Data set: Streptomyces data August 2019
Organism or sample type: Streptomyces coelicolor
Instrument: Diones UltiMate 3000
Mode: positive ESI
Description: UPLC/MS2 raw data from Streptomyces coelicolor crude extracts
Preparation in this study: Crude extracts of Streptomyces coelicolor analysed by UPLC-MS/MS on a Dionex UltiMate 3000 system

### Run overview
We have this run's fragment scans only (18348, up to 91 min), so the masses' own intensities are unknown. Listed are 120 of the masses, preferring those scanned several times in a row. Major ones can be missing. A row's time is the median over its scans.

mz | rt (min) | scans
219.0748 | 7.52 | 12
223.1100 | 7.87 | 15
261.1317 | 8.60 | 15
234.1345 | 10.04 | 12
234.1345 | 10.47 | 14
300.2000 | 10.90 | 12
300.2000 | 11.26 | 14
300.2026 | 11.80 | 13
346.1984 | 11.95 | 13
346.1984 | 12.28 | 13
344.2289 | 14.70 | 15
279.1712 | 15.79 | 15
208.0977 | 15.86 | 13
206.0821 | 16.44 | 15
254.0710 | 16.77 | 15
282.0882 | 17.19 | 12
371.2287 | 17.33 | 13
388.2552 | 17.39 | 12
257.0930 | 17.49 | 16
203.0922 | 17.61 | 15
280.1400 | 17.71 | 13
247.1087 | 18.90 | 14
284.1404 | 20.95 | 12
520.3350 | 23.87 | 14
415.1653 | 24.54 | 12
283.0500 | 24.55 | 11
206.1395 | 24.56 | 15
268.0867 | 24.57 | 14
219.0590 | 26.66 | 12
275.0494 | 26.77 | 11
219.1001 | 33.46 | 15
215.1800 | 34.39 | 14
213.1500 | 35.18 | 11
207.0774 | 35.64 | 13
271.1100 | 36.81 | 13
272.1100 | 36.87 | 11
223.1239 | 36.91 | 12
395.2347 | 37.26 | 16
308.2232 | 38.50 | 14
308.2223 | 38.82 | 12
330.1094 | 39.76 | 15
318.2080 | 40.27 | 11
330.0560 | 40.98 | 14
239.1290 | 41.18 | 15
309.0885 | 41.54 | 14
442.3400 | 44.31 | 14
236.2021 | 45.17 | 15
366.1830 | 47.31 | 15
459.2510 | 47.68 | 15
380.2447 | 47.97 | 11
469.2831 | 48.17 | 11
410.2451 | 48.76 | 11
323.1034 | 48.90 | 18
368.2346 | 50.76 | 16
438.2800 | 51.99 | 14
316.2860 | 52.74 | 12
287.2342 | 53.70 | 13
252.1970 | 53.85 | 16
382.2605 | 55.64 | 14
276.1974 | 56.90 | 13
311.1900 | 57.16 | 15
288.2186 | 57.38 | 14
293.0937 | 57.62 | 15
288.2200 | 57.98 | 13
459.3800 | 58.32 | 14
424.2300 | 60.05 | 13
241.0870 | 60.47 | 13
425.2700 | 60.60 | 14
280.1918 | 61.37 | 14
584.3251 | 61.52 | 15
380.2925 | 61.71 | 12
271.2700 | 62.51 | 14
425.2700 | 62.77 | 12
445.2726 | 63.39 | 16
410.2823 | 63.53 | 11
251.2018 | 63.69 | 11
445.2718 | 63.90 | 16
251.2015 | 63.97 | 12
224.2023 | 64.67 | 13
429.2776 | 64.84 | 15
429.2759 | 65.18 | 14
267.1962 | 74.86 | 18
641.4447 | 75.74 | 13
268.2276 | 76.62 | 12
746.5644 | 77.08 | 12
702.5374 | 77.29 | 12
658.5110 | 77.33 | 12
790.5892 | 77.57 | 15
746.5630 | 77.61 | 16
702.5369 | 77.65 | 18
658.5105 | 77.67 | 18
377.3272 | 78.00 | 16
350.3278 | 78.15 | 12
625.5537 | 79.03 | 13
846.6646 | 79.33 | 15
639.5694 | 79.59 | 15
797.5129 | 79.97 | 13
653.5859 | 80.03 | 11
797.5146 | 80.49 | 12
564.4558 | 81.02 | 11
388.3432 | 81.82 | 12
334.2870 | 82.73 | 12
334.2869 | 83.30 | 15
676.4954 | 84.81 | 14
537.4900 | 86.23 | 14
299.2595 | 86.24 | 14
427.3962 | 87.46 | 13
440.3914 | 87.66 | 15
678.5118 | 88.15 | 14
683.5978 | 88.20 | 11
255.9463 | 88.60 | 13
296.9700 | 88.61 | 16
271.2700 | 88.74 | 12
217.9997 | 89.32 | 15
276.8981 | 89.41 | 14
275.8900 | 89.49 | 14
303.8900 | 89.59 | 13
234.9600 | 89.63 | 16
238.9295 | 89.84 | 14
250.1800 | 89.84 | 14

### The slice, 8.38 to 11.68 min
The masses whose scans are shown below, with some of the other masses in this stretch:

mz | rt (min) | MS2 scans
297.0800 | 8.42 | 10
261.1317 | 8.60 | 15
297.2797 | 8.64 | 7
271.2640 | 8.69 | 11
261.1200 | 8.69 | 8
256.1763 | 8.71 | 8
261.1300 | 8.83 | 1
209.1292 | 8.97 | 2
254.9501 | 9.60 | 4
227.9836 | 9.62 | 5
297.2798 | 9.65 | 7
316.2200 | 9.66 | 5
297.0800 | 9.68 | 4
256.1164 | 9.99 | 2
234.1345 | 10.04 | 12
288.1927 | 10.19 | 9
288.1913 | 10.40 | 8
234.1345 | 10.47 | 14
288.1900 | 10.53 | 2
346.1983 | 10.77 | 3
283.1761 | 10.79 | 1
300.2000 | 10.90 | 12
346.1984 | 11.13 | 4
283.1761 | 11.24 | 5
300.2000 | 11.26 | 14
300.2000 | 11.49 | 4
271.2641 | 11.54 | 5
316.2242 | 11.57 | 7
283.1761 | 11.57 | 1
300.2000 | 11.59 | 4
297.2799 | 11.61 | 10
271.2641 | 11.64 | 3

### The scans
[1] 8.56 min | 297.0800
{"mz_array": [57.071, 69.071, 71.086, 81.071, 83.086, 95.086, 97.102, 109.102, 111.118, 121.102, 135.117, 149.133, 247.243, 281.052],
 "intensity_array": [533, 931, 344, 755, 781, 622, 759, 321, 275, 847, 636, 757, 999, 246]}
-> Low-mass fragments fit 135.117 C10H15+, 121.102 C9H13+, 111.118 C8H15+, 109.102 C8H13+, 97.102 C7H13+, 95.086 C7H11+, 83.086 C6H11+, 81.071 C6H9+, 71.086 C5H11+, 69.071 C5H9+. No formula scored well. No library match.

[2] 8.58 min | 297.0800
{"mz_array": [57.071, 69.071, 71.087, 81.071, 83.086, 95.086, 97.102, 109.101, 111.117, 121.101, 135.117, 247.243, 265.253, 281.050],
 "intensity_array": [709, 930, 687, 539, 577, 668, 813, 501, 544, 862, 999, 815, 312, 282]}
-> Low-mass fragments fit 121.101 C9H13+, 111.117 C8H15+, 109.101 C8H13+, 97.102 C7H13+, 95.086 C7H11+, 83.086 C6H11+, 81.071 C6H9+, 71.087 C5H11+, 69.071 C5H9+. No formula scored well. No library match.

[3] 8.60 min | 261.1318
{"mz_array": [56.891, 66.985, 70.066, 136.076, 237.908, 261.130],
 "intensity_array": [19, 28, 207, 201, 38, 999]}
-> Low-mass fragments fit 70.066 C4H8N+. No formula scored well. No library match.

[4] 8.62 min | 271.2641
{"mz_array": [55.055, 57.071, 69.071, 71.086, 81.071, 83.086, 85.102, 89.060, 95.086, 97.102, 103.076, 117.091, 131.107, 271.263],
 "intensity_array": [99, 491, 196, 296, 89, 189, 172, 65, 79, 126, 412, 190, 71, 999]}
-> Low-mass fragments fit 131.107 C7H15O2+, 117.091 C6H13O2+, 103.076 C5H11O2+, 97.102 C7H13+, 89.060 C4H9O2+, 85.102 C6H13+, 83.086 C6H11+, 71.086 C5H11+, 69.071 C5H9+. No formula scored well. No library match.

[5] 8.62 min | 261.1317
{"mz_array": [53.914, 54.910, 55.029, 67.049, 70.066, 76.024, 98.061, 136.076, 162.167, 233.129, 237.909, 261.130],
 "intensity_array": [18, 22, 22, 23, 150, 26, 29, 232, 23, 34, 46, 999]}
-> Low-mass fragments fit 98.061 C5H8NO+, 70.066 C4H8N+, 55.029 C2H3N2+. Tentative formulas, best first: C8H17N6O4+ 0.18. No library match.

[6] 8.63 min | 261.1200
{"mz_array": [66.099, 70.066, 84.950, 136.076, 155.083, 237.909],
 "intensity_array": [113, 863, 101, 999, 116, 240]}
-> Low-mass fragments fit 155.083 C7H11N2O2+, 70.066 C4H8N+. Tentative formulas, best first: C9H17N4O5+ 0.28. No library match.

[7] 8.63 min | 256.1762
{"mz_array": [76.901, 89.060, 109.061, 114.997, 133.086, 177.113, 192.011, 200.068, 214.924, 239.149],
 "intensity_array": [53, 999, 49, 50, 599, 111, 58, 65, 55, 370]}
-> [M+NH4]+ of C10H22O6, probably pentaethylene glycol, OCCOCCOCCOCCOCCO.
Fragment ions: 89.060 = C4H9O2+; 133.086 = C6H13O3+; 177.113 = C8H17O4+
Ranked candidates for C10H22O6 [M+NH4]+: 89% pentaethylene glycol, OCCOCCOCCOCCOCCO; 11% something else

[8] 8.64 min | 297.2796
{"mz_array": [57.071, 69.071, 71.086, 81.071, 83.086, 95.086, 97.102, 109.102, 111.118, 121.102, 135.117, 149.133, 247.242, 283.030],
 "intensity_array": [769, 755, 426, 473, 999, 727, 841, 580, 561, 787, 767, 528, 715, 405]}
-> Tentatively the lipid FA 18:1 methyl ester (C19H36O2, [M+H]+).
Fragment ions: 57.071 = C4H9+; 69.071 = C5H9+; 71.086 = C5H11+; 81.071 = C6H9+; 83.086 = C6H11+; 95.086 = C7H11+; 97.102 = C7H13+; 109.102 = C8H13+; 111.118 = C8H15+; 121.102 = C9H13+; 135.117 = C10H15+; 149.133 = C11H17+

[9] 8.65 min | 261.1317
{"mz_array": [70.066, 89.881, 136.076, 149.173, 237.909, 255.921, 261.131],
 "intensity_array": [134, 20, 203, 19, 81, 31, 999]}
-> Low-mass fragments fit 136.076 C8H10NO+, 70.066 C4H8N+. No formula scored well. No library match.

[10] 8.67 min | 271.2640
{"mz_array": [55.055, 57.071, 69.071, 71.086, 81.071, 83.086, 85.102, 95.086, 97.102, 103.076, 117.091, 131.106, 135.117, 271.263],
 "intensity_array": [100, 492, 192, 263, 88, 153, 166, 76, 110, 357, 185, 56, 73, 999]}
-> Low-mass fragments fit 117.091 C6H13O2+, 103.076 C5H11O2+, 97.102 C7H13+, 85.102 C6H13+, 83.086 C6H11+, 71.086 C5H11+, 69.071 C5H9+. No formula scored well. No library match.

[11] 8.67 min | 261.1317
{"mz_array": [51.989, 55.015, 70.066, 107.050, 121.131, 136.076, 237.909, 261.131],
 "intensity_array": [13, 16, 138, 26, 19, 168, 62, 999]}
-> Low-mass fragments fit 107.050 C7H7O+, 70.066 C4H8N+. No formula scored well. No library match.

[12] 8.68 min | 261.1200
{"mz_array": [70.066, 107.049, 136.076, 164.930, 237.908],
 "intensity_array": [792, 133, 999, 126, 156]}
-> Low-mass fragments fit 70.066 C4H8N+. Tentative formulas, best first: C9H17N4O5+ 0.33. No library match.

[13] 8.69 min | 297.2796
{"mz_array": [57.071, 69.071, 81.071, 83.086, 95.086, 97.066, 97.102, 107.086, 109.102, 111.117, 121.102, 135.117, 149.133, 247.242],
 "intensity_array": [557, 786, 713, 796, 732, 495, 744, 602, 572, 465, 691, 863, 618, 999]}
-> Ion formula C19H37O2+; adduct and structure open. Likely class: Fatty Acyls.
Fragment ions: 57.071 = C4H9+; 69.071 = C5H9+; 81.071 = C6H9+; 83.086 = C6H11+; 95.086 = C7H11+; 97.066 = C6H9O+; 97.102 = C7H13+; 107.086 = C8H11+; 109.102 = C8H13+; 111.117 = C8H15+; 121.102 = C9H13+; 135.117 = C10H15+; 149.133 = C11H17+

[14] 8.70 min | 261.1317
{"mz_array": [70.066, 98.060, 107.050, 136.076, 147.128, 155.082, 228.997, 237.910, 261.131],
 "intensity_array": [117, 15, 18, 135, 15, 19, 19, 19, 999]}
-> Low-mass fragments fit 107.050 C7H7O+, 70.066 C4H8N+. No formula scored well. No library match.

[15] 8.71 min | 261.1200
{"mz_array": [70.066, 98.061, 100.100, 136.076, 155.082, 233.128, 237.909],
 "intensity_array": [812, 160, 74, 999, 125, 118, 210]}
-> Tentative formulas, best first: C9H17N4O5+ 0.54. Top candidate: [M+H]+ of C9H16N4O5. Assuming C9H17N4O5+: fragments: 155.082 C7H11N2O2+, 136.076 C8H10NO+, 98.061 C5H8NO+, 70.066 C4H8N+. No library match.

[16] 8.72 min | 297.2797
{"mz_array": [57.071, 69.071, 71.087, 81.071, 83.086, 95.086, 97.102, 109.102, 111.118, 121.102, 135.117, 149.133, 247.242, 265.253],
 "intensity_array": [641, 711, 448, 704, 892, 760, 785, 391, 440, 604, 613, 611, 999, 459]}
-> Ion formula C19H37O2+; adduct and structure open.
Fragment ions: 57.071 = C4H9+; 69.071 = C5H9+; 71.087 = C5H11+; 81.071 = C6H9+; 83.086 = C6H11+; 95.086 = C7H11+; 97.102 = C7H13+; 109.102 = C8H13+; 111.118 = C8H15+; 121.102 = C9H13+; 135.117 = C10H15+; 149.133 = C11H17+

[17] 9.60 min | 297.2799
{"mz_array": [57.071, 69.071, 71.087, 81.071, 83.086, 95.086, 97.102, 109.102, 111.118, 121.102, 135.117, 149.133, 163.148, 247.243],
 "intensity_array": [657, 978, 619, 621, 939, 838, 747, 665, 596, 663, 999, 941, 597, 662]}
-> Tentative formulas, best first: C19H37O2+ 0.81. Top candidate: [M+H]+ of C19H36O2. Assuming C19H37O2+: fragment formulas: 247.243 C18H31+, 163.148 C12H19+, 149.133 C11H17+, 135.117 C10H15+, 121.102 C9H13+, 111.118 C8H15+, 109.102 C8H13+, 97.102 C7H13+, 95.086 C7H11+, 83.086 C6H11+, 81.071 C6H9+, 71.087 C5H11+, 69.071 C5H9+, 57.071 C4H9+. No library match.

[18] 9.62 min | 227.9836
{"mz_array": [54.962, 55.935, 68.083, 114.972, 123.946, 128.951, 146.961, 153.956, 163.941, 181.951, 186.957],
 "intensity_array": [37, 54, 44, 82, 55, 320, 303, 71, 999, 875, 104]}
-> Likely inorganic or metal-containing ion.

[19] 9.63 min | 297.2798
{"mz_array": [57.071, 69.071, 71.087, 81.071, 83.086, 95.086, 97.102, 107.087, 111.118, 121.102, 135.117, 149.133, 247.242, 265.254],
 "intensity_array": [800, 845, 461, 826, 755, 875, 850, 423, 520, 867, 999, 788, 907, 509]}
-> Precursor loses CH4O to 265.254. Low-mass fragments fit 111.118 C8H15+, 97.102 C7H13+, 95.086 C7H11+, 83.086 C6H11+, 81.071 C6H9+, 69.071 C5H9+. No formula scored well. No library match.

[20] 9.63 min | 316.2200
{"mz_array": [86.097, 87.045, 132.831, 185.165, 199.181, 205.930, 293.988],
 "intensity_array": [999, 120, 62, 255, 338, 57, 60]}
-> Low-mass fragments fit 87.045 C4H7O2+, 86.097 C5H12N+. No formula scored well. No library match.

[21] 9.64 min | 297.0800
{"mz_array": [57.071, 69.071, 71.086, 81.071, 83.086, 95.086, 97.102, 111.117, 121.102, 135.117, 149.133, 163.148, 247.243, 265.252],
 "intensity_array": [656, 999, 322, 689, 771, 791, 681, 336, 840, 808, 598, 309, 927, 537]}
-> Low-mass fragments fit 135.117 C10H15+, 121.102 C9H13+, 111.117 C8H15+, 97.102 C7H13+, 95.086 C7H11+, 83.086 C6H11+, 81.071 C6H9+, 71.086 C5H11+, 69.071 C5H9+. No formula scored well. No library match.

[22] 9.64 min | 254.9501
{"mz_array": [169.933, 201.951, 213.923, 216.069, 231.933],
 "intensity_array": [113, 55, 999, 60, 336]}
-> Likely inorganic or metal-containing ion. This scan alone may not settle the call.

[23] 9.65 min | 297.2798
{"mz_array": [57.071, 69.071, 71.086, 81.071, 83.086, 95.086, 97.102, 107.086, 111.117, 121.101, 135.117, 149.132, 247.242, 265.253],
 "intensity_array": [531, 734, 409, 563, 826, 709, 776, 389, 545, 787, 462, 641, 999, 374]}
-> Low-mass fragments fit 111.117 C8H15+, 97.102 C7H13+, 95.086 C7H11+, 83.086 C6H11+, 81.071 C6H9+, 71.086 C5H11+, 69.071 C5H9+. No formula scored well. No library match.

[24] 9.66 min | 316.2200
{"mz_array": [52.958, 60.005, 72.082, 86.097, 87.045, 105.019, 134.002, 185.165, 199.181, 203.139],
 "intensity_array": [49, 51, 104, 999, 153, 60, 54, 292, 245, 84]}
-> Low-mass fragments fit 105.019 C3H5O4+, 87.045 C4H7O2+, 86.097 C5H12N+, 72.082 C4H10N+. No formula scored well. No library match.

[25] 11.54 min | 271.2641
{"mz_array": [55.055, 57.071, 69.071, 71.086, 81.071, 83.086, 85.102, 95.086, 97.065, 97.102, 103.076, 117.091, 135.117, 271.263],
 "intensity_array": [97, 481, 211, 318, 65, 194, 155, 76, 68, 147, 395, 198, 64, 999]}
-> Likely formula C17H34O2 ([M+H]+, ion C17H35O2+).
Fragment ions: 55.055 = C4H7+; 57.071 = C4H9+; 69.071 = C5H9+; 71.086 = C5H11+; 81.071 = C6H9+; 83.086 = C6H11+; 85.102 = C6H13+; 95.086 = C7H11+; 97.065 = C6H9O+; 97.102 = C7H13+; 103.076 = C5H11O2+; 117.091 = C6H13O2+; 135.117 = C10H15+; 271.263 = C17H35O2+ (precursor)
Ranked candidates for C17H34O2 [M+H]+: 38% Methyl hexadecanoate, CCCCCCCCCCCCCCCC(=O)OC; 62% something else

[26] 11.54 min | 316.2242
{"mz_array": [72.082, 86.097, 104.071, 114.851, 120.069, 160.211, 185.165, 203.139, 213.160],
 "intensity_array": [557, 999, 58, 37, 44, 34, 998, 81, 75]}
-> Likely formula C15H29N3O4 ([M+H]+, ion C15H30N3O4+).
Fragment ions: 72.082 = C4H10N+; 86.097 = C5H12N+; 104.071 = C4H10NO2+; 185.165 = C10H21N2O+

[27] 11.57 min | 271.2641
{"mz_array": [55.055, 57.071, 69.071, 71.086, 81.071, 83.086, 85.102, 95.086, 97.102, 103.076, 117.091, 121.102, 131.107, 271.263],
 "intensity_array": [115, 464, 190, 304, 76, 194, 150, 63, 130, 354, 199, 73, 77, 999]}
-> Likely formula C17H34O2 ([M+H]+, ion C17H35O2+).
Fragment ions: 55.055 = C4H7+; 57.071 = C4H9+; 69.071 = C5H9+; 71.086 = C5H11+; 81.071 = C6H9+; 83.086 = C6H11+; 85.102 = C6H13+; 95.086 = C7H11+; 97.102 = C7H13+; 103.076 = C5H11O2+; 117.091 = C6H13O2+; 121.102 = C9H13+; 131.107 = C7H15O2+; 271.263 = C17H35O2+ (precursor)
Ranked candidates for C17H34O2 [M+H]+: 38% Methyl hexadecanoate, CCCCCCCCCCCCCCCC(=O)OC; 62% something else

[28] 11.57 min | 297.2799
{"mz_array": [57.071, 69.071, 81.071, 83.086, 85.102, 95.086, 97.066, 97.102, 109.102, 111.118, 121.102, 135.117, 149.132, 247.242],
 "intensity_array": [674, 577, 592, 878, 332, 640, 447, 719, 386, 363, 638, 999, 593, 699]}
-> Ion formula C19H37O2+; adduct and structure open.
Fragment ions: 57.071 = C4H9+; 69.071 = C5H9+; 81.071 = C6H9+; 83.086 = C6H11+; 85.102 = C6H13+; 95.086 = C7H11+; 97.066 = C6H9O+; 97.102 = C7H13+; 109.102 = C8H13+; 111.118 = C8H15+; 121.102 = C9H13+; 135.117 = C10H15+; 149.132 = C11H17+

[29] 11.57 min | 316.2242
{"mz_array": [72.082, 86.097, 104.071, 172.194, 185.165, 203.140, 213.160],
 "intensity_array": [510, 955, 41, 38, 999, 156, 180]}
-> Likely formula C15H29N3O4 ([M+H]+, ion C15H30N3O4+).
Fragment ions: 72.082 = C4H10N+; 86.097 = C5H12N+; 104.071 = C4H10NO2+; 185.165 = C10H21N2O+; 203.140 = C9H19N2O3+

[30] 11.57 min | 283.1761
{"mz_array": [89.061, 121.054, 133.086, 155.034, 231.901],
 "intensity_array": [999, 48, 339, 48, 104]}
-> C12H26O7, seen as [M+H]+; assigned to Hexaethylene glycol, OCCOCCOCCOCCOCCOCCO. Likely class: Organooxygen compounds.
Fragment ions: 89.061 = C4H9O2+; 133.086 = C6H13O3+
Ranked candidates for C12H26O7 [M+H]+: 90% Hexaethylene glycol, OCCOCCOCCOCCOCCOCCO; 10% something else

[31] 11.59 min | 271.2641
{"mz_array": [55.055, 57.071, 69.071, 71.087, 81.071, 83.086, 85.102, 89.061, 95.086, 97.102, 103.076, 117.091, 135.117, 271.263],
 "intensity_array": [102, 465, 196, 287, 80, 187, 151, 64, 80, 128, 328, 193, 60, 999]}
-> Likely formula C17H34O2 ([M+H]+, ion C17H35O2+).
Fragment ions: 55.055 = C4H7+; 57.071 = C4H9+; 69.071 = C5H9+; 71.087 = C5H11+; 81.071 = C6H9+; 83.086 = C6H11+; 85.102 = C6H13+; 95.086 = C7H11+; 97.102 = C7H13+; 103.076 = C5H11O2+; 117.091 = C6H13O2+; 135.117 = C10H15+; 271.263 = C17H35O2+ (precursor)
Ranked candidates for C17H34O2 [M+H]+: 38% Methyl hexadecanoate, CCCCCCCCCCCCCCCC(=O)OC; 62% something else

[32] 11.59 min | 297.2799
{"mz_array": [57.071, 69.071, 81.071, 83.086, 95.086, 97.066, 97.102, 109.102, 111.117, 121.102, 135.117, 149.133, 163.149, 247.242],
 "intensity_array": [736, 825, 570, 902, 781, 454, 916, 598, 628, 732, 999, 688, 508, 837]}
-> Ion formula C19H37O2+; adduct and structure open.
Fragment ions: 57.071 = C4H9+; 69.071 = C5H9+; 81.071 = C6H9+; 83.086 = C6H11+; 95.086 = C7H11+; 97.066 = C6H9O+; 97.102 = C7H13+; 109.102 = C8H13+; 111.117 = C8H15+; 121.102 = C9H13+; 135.117 = C10H15+; 149.133 = C11H17+; 163.149 = C12H19+

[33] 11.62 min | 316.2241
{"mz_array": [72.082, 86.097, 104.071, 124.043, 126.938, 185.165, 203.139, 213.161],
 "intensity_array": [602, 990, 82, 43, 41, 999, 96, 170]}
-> Likely formula C15H29N3O4 ([M+H]+, ion C15H30N3O4+). Likely class: Polypeptides.
Fragment ions: 72.082 = C4H10N+; 86.097 = C5H12N+; 104.071 = C4H10NO2+; 185.165 = C10H21N2O+; 203.139 = C9H19N2O3+; 213.161 = C11H21N2O2+

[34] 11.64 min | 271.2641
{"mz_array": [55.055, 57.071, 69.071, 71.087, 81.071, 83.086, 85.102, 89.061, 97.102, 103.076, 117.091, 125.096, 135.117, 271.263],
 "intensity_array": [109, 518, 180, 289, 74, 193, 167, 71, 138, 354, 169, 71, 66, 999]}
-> Likely formula C17H34O2 ([M+H]+, ion C17H35O2+).
Fragment ions: 55.055 = C4H7+; 57.071 = C4H9+; 69.071 = C5H9+; 71.087 = C5H11+; 81.071 = C6H9+; 83.086 = C6H11+; 85.102 = C6H13+; 97.102 = C7H13+; 103.076 = C5H11O2+; 117.091 = C6H13O2+; 125.096 = C8H13O+; 135.117 = C10H15+; 271.263 = C17H35O2+ (precursor)
Ranked candidates for C17H34O2 [M+H]+: 38% Methyl hexadecanoate, CCCCCCCCCCCCCCCC(=O)OC; 62% something else

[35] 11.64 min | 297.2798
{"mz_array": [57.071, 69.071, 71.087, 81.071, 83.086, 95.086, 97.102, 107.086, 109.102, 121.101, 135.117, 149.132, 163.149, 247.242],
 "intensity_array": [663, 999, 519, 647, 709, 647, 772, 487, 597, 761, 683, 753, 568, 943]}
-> Ion formula C19H37O2+; adduct and structure open. Likely class: Fatty Acyls.
Fragment ions: 57.071 = C4H9+; 69.071 = C5H9+; 71.087 = C5H11+; 81.071 = C6H9+; 83.086 = C6H11+; 95.086 = C7H11+; 97.102 = C7H13+; 107.086 = C8H11+; 109.102 = C8H13+; 121.101 = C9H13+; 135.117 = C10H15+; 149.132 = C11H17+; 163.149 = C12H19+

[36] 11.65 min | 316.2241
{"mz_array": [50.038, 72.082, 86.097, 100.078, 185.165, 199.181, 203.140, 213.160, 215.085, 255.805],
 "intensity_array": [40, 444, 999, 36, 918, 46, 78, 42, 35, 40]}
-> Likely formula C15H29N3O4 ([M+H]+, ion C15H30N3O4+).
Fragment ions: 72.082 = C4H10N+; 86.097 = C5H12N+; 185.165 = C10H21N2O+; 199.181 = C11H23N2O+; 203.140 = C9H19N2O3+; 213.160 = C11H21N2O2+

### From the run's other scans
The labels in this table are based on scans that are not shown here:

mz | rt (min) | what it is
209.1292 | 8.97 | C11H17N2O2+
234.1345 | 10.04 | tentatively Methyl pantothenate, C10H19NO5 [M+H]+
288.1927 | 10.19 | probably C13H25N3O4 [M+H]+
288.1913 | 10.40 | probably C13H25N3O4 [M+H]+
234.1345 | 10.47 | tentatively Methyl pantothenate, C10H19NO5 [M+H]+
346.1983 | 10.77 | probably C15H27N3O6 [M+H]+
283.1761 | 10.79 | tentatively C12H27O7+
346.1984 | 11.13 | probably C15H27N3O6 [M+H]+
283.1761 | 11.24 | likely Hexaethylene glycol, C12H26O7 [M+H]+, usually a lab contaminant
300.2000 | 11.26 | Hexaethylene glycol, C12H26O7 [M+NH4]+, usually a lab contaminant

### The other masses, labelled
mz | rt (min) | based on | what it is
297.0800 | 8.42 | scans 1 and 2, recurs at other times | no label (perhaps background, or a peak's tail)
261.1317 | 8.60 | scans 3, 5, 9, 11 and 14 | no label
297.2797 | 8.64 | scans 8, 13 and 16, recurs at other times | tentatively FA 18:1 methyl ester, C19H36O2 [M+H]+ (perhaps background, or a peak's tail)
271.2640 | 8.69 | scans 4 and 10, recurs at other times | no label (perhaps background, or a peak's tail)
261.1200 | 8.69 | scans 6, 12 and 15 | no label
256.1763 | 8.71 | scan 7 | likely pentaethylene glycol, C10H22O6 [M+NH4]+, usually a lab contaminant
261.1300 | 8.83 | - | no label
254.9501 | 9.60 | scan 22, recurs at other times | probably an inorganic or metal-containing ion (perhaps background, or a peak's tail)
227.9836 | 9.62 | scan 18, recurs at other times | probably an inorganic or metal-containing ion (perhaps background, or a peak's tail)
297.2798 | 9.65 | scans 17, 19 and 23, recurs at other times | no label (perhaps background, or a peak's tail)
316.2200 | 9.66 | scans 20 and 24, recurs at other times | no label (perhaps background, or a peak's tail)
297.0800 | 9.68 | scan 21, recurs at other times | no label (perhaps background, or a peak's tail)
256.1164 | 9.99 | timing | probably [M+Na]+ of the molecule that gives 234.1345 (tentatively Methyl pantothenate)
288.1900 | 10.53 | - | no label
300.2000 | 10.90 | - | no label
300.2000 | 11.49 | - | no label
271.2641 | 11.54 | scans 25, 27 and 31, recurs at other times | probably C17H34O2 [M+H]+ (perhaps background, or a peak's tail)
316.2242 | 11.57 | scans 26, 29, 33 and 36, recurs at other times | probably C15H29N3O4 [M+H]+ (perhaps background, or a peak's tail)
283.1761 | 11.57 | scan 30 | Hexaethylene glycol, C12H26O7 [M+H]+, usually a lab contaminant
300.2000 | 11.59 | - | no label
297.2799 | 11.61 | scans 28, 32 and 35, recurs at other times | C19H37O2+ (perhaps background, or a peak's tail)
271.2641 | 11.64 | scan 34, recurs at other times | probably C17H34O2 [M+H]+ (perhaps background, or a peak's tail)

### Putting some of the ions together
- At 10.04 min, 2 masses probably come from one molecule, tentatively Methyl pantothenate (C10H19NO5): 234.1345 [M+H]+ and 256.1164 [M+Na]+.